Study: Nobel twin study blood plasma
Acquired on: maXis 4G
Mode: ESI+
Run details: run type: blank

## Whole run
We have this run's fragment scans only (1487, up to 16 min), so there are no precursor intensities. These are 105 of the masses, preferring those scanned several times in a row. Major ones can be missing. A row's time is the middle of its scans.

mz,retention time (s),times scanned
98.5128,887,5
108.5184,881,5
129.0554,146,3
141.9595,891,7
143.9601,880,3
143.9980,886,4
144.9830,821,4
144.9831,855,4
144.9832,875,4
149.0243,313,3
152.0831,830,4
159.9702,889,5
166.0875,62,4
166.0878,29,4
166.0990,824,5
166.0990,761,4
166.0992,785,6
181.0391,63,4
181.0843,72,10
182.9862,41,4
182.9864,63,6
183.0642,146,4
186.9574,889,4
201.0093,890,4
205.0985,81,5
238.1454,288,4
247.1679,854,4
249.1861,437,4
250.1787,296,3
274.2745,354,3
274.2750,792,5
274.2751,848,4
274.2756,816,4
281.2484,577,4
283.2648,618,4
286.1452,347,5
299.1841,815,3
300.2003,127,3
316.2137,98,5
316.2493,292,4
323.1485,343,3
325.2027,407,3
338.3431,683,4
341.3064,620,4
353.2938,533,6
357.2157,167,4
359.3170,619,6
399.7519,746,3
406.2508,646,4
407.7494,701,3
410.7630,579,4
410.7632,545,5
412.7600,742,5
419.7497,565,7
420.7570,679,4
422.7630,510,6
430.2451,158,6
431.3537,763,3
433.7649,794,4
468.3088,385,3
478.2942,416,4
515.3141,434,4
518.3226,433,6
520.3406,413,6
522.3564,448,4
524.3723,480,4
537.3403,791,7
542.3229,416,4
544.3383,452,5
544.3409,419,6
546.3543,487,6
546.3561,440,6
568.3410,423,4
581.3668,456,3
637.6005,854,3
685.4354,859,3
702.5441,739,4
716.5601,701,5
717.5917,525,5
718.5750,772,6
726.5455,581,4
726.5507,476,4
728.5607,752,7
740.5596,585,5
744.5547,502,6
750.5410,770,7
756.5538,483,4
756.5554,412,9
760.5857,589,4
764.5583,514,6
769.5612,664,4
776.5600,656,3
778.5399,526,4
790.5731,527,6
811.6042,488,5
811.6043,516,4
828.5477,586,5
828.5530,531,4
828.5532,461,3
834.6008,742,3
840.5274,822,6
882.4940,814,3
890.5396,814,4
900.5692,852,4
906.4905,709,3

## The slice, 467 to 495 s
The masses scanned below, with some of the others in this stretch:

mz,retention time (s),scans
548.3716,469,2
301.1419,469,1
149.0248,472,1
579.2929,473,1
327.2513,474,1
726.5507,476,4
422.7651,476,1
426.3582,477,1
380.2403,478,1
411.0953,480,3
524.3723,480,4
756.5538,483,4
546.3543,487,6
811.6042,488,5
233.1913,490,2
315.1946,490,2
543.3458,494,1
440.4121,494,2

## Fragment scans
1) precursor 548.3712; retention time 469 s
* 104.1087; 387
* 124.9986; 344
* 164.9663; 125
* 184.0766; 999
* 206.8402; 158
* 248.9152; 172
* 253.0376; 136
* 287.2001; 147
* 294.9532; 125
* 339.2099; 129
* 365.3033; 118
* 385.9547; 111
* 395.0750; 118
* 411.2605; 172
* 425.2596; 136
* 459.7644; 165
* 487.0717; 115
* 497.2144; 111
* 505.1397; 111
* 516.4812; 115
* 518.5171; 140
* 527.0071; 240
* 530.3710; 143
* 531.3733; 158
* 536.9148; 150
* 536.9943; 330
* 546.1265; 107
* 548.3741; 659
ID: Ion formula C28H55NO7P+; adduct and structure open. Some main peaks are unassigned, so the spectrum may be mixed.

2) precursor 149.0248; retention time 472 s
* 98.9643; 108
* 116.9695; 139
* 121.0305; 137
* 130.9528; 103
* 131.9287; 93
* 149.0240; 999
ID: Reads as inorganic or metal-containing ion. Estimated probability 0.65.

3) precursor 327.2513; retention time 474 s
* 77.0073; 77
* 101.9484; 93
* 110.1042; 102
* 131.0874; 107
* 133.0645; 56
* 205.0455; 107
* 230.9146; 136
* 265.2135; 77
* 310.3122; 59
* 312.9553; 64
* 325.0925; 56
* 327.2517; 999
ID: Tentative composition C19H35O4+. May be an in-source fragment.

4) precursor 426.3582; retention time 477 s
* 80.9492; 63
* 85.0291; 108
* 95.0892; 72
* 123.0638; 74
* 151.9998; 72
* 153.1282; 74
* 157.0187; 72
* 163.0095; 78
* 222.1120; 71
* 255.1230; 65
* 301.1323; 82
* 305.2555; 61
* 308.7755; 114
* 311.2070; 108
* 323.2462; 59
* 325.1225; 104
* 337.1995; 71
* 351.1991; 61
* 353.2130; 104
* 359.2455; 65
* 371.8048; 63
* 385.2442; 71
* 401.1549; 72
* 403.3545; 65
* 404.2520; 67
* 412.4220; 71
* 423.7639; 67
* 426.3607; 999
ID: Low-mass fragments fit 153.1282 C10H17O+, 85.0291 C4H5O2+.

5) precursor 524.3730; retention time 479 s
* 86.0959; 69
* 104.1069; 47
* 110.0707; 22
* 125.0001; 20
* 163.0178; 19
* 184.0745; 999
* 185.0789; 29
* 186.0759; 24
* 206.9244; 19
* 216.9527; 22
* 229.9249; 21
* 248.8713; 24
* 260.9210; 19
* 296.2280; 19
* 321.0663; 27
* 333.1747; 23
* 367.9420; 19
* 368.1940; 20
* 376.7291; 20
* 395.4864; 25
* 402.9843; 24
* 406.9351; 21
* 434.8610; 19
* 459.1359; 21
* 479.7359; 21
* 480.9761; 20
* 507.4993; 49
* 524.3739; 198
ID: Fragments are those of a lysophosphatidylcholine. Mass fits LPC 18:0, C26H54NO7P, as [M+H]+.
Annotated peaks:
m/z 86.0959 C5H12N+
m/z 104.1069 C5H14NO+
m/z 524.3739 precursor

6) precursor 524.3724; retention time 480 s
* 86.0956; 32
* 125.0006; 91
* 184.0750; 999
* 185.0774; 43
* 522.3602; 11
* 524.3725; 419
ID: Ion formula C26H55NO7P+; adduct and structure open. Estimated probability 1.00. Class: Glycerophospholipids.
Annotated peaks:
m/z 125.0006 C2H6O4P+
m/z 184.0750 C12H10NO+
m/z 524.3725 precursor

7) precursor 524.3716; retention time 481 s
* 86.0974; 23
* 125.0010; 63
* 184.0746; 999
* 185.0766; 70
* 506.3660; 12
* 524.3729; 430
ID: Ion formula C26H55NO7P+; adduct and structure open. This scan alone may not settle the call.

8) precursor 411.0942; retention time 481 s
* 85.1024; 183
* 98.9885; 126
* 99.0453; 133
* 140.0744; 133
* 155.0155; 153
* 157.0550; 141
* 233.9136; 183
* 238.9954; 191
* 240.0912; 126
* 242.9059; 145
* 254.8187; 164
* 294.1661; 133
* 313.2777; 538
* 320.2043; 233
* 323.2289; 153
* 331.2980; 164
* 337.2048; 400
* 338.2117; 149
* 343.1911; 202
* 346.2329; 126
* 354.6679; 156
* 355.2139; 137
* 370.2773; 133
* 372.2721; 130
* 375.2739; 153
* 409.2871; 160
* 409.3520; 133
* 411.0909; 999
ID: Tentative composition C20H15F3N2NaO3+. Another ion of the same compound would help confirm this. Some main peaks are unassigned, so the spectrum may be mixed.

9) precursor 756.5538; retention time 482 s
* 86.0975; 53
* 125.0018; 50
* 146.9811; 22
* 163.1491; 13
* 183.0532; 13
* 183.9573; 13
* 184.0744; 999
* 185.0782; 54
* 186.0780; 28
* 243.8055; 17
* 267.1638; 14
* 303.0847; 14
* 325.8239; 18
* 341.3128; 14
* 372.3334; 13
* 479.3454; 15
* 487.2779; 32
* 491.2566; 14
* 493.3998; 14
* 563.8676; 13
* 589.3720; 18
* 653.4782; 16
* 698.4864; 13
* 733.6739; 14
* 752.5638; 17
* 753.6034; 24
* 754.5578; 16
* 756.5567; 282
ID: Ion formula C42H79NO8P+; adduct and structure open. This scan alone may not settle the call.

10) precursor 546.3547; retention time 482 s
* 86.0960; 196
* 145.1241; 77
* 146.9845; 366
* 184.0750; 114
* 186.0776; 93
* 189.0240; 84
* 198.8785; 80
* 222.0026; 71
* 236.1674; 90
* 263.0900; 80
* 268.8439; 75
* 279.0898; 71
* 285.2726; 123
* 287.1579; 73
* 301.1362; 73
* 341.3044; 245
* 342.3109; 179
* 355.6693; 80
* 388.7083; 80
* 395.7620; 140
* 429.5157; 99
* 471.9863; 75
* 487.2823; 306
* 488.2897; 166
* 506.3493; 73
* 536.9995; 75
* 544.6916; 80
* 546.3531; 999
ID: Ion formula C26H54NNaO7P+; adduct and structure open. This scan alone may not settle the call.

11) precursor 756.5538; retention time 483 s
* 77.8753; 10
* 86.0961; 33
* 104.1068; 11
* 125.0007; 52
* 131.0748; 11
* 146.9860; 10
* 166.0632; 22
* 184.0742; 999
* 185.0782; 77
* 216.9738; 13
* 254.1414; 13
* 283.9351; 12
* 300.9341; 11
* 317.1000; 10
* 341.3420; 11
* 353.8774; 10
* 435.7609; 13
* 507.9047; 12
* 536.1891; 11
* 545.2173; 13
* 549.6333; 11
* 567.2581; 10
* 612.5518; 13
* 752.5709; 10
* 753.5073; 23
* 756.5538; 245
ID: Lipid: PC 34:3 (C42H78NO8P, [M+H]+).
Annotated peaks:
m/z 125.0007 C2H6O4P+
m/z 184.0742 C5H15NO4P+
m/z 756.5538 precursor

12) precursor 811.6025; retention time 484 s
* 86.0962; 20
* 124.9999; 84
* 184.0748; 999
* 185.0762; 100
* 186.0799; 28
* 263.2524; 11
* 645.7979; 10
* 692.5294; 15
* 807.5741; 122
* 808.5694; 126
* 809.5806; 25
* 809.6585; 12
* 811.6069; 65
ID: Probably PC 38:4, C46H84NO8P, as [M+H]+. What was isolated is the M+1 isotope of that ion. Estimated probability 0.86.

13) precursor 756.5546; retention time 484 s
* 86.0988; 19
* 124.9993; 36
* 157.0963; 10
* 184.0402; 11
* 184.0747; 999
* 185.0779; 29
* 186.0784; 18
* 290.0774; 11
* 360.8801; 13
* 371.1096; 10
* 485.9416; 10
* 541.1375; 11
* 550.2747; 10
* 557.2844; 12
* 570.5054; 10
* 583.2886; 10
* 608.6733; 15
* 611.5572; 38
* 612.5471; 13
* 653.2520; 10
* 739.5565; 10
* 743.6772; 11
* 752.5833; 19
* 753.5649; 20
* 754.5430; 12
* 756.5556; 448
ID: Lipid: PC 34:3 (C42H78NO8P, [M+H]+).
Annotated peaks:
m/z 184.0747 C12H10NO+
m/z 756.5556 precursor

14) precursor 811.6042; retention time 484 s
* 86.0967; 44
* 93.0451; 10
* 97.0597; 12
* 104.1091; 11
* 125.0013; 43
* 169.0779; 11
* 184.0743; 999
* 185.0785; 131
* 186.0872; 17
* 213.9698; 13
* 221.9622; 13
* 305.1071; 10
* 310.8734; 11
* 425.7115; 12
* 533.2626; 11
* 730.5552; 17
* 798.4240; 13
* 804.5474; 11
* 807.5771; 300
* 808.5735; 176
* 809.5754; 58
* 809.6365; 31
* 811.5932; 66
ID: Ion formula C46H85NO8P+; adduct and structure open. What was isolated is the M+1 isotope of that ion.

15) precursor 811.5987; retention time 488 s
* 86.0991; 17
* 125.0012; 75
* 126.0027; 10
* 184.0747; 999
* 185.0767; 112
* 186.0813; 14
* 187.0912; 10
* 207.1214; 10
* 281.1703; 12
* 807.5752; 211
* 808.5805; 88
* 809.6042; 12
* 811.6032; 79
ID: Tentative composition C45H84N2O8P+. Another ion of the same compound would help confirm this. Estimated probability 0.77.
Annotated peaks:
m/z 184.0747 C12H10NO+
m/z 811.6032 precursor

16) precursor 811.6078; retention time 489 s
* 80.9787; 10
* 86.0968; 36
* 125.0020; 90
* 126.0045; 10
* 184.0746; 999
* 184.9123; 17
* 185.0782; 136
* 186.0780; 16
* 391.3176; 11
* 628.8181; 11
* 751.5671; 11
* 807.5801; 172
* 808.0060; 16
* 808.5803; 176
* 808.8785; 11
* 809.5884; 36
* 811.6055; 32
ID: Tentative composition C46H85NO8P+. What was isolated is the M+1 isotope of that ion.

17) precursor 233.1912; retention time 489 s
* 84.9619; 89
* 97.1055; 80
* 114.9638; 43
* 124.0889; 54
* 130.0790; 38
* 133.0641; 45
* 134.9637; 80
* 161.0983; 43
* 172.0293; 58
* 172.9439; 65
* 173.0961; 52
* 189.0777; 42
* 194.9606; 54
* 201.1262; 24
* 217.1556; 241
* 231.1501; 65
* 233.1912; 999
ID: Tentative composition C16H25O+. The call may need more than this one scan.

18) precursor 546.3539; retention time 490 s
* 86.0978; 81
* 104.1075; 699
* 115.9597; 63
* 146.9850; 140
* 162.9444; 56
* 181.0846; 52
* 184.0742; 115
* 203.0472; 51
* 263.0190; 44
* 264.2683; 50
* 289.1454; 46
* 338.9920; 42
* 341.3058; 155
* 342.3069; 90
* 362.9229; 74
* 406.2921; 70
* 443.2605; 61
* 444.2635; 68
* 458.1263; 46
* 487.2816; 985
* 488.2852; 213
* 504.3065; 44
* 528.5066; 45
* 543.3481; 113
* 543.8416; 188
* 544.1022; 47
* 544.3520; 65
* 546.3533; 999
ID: Tentative: LPC 18:0 (C26H54NO7P, [M+Na]+). Compound class: lysophosphatidylcholine.
Annotated peaks:
m/z 104.1075 C5H14NO+
m/z 146.9850 C4H4O4P+
m/z 341.3058 C21H41O3+
m/z 487.2816 C23H45NaO7P+ (C3H9N lost)
m/z 546.3533 precursor

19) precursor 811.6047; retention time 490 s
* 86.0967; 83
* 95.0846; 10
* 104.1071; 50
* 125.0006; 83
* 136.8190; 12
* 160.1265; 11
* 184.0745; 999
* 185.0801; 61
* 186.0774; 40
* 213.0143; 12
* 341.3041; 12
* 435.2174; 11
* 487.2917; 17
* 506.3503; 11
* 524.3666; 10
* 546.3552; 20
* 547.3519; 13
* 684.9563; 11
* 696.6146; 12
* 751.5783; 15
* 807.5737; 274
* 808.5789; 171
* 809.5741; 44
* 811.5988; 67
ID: Ion formula C46H85NO8P+; adduct and structure open. What was isolated is the M+1 isotope of that ion.

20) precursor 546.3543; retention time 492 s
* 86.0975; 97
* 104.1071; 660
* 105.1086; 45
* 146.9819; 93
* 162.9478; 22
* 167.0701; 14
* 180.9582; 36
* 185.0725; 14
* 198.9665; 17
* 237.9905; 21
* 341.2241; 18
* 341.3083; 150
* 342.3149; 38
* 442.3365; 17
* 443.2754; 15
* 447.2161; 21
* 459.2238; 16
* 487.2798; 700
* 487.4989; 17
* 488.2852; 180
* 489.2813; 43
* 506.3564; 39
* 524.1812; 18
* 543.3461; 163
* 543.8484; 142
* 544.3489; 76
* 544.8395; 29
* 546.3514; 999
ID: Tentative: LPC 18:0 (C26H54NO7P, [M+Na]+).
Annotated peaks:
m/z 104.1071 C5H14NO+
m/z 146.9819 C2H5NaO4P+
m/z 341.3083 C24H39N+•
m/z 487.2798 C23H45NaO7P+ (C3H9N lost)
m/z 546.3514 precursor

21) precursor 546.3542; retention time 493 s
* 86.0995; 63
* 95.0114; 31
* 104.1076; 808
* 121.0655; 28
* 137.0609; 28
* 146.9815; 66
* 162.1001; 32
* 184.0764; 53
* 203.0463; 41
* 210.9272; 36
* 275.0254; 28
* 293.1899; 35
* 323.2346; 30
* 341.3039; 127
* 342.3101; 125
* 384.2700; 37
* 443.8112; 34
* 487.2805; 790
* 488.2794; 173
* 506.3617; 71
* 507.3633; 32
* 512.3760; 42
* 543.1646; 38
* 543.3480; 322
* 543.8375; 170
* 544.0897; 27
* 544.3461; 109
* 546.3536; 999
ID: A weak lead: LPC 18:0, C26H54NO7P, [M+Na]+. Estimated probability 0.51.
Annotated peaks:
m/z 104.1076 C5H14NO+
m/z 146.9815 C2H5NaO4P+
m/z 184.0764 C12H10NO+
m/z 293.1899 C21H25O+
m/z 341.3039 C21H41O3+
m/z 487.2805 C23H45NaO7P+ (C3H9N lost)
m/z 506.3617 C26H53NO6P+ (HNaO lost)

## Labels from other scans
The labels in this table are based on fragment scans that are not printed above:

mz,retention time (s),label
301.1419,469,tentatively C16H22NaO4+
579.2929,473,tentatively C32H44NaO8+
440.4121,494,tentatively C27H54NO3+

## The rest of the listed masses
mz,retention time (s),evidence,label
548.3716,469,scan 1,probably C28H55NO7P+ (the spectrum may be mixed)
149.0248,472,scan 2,probably an inorganic or metal-containing ion
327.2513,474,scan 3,tentatively C19H35O4+
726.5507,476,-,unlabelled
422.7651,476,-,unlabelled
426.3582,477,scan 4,unlabelled
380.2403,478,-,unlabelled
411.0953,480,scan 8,tentatively C20H15F3N2NaO3+ (the spectrum may be mixed)
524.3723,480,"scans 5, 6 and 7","LPC 18:0, C26H54NO7P [M+H]+"
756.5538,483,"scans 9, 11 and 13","PC 34:3, C42H78NO8P [M+H]+"
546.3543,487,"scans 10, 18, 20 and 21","tentatively LPC 18:0 or an isomer, C26H54NO7P [M+Na]+"
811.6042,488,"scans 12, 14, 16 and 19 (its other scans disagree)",perhaps an isotope peak of C46H85NO8P+
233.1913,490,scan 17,tentatively C16H25O+
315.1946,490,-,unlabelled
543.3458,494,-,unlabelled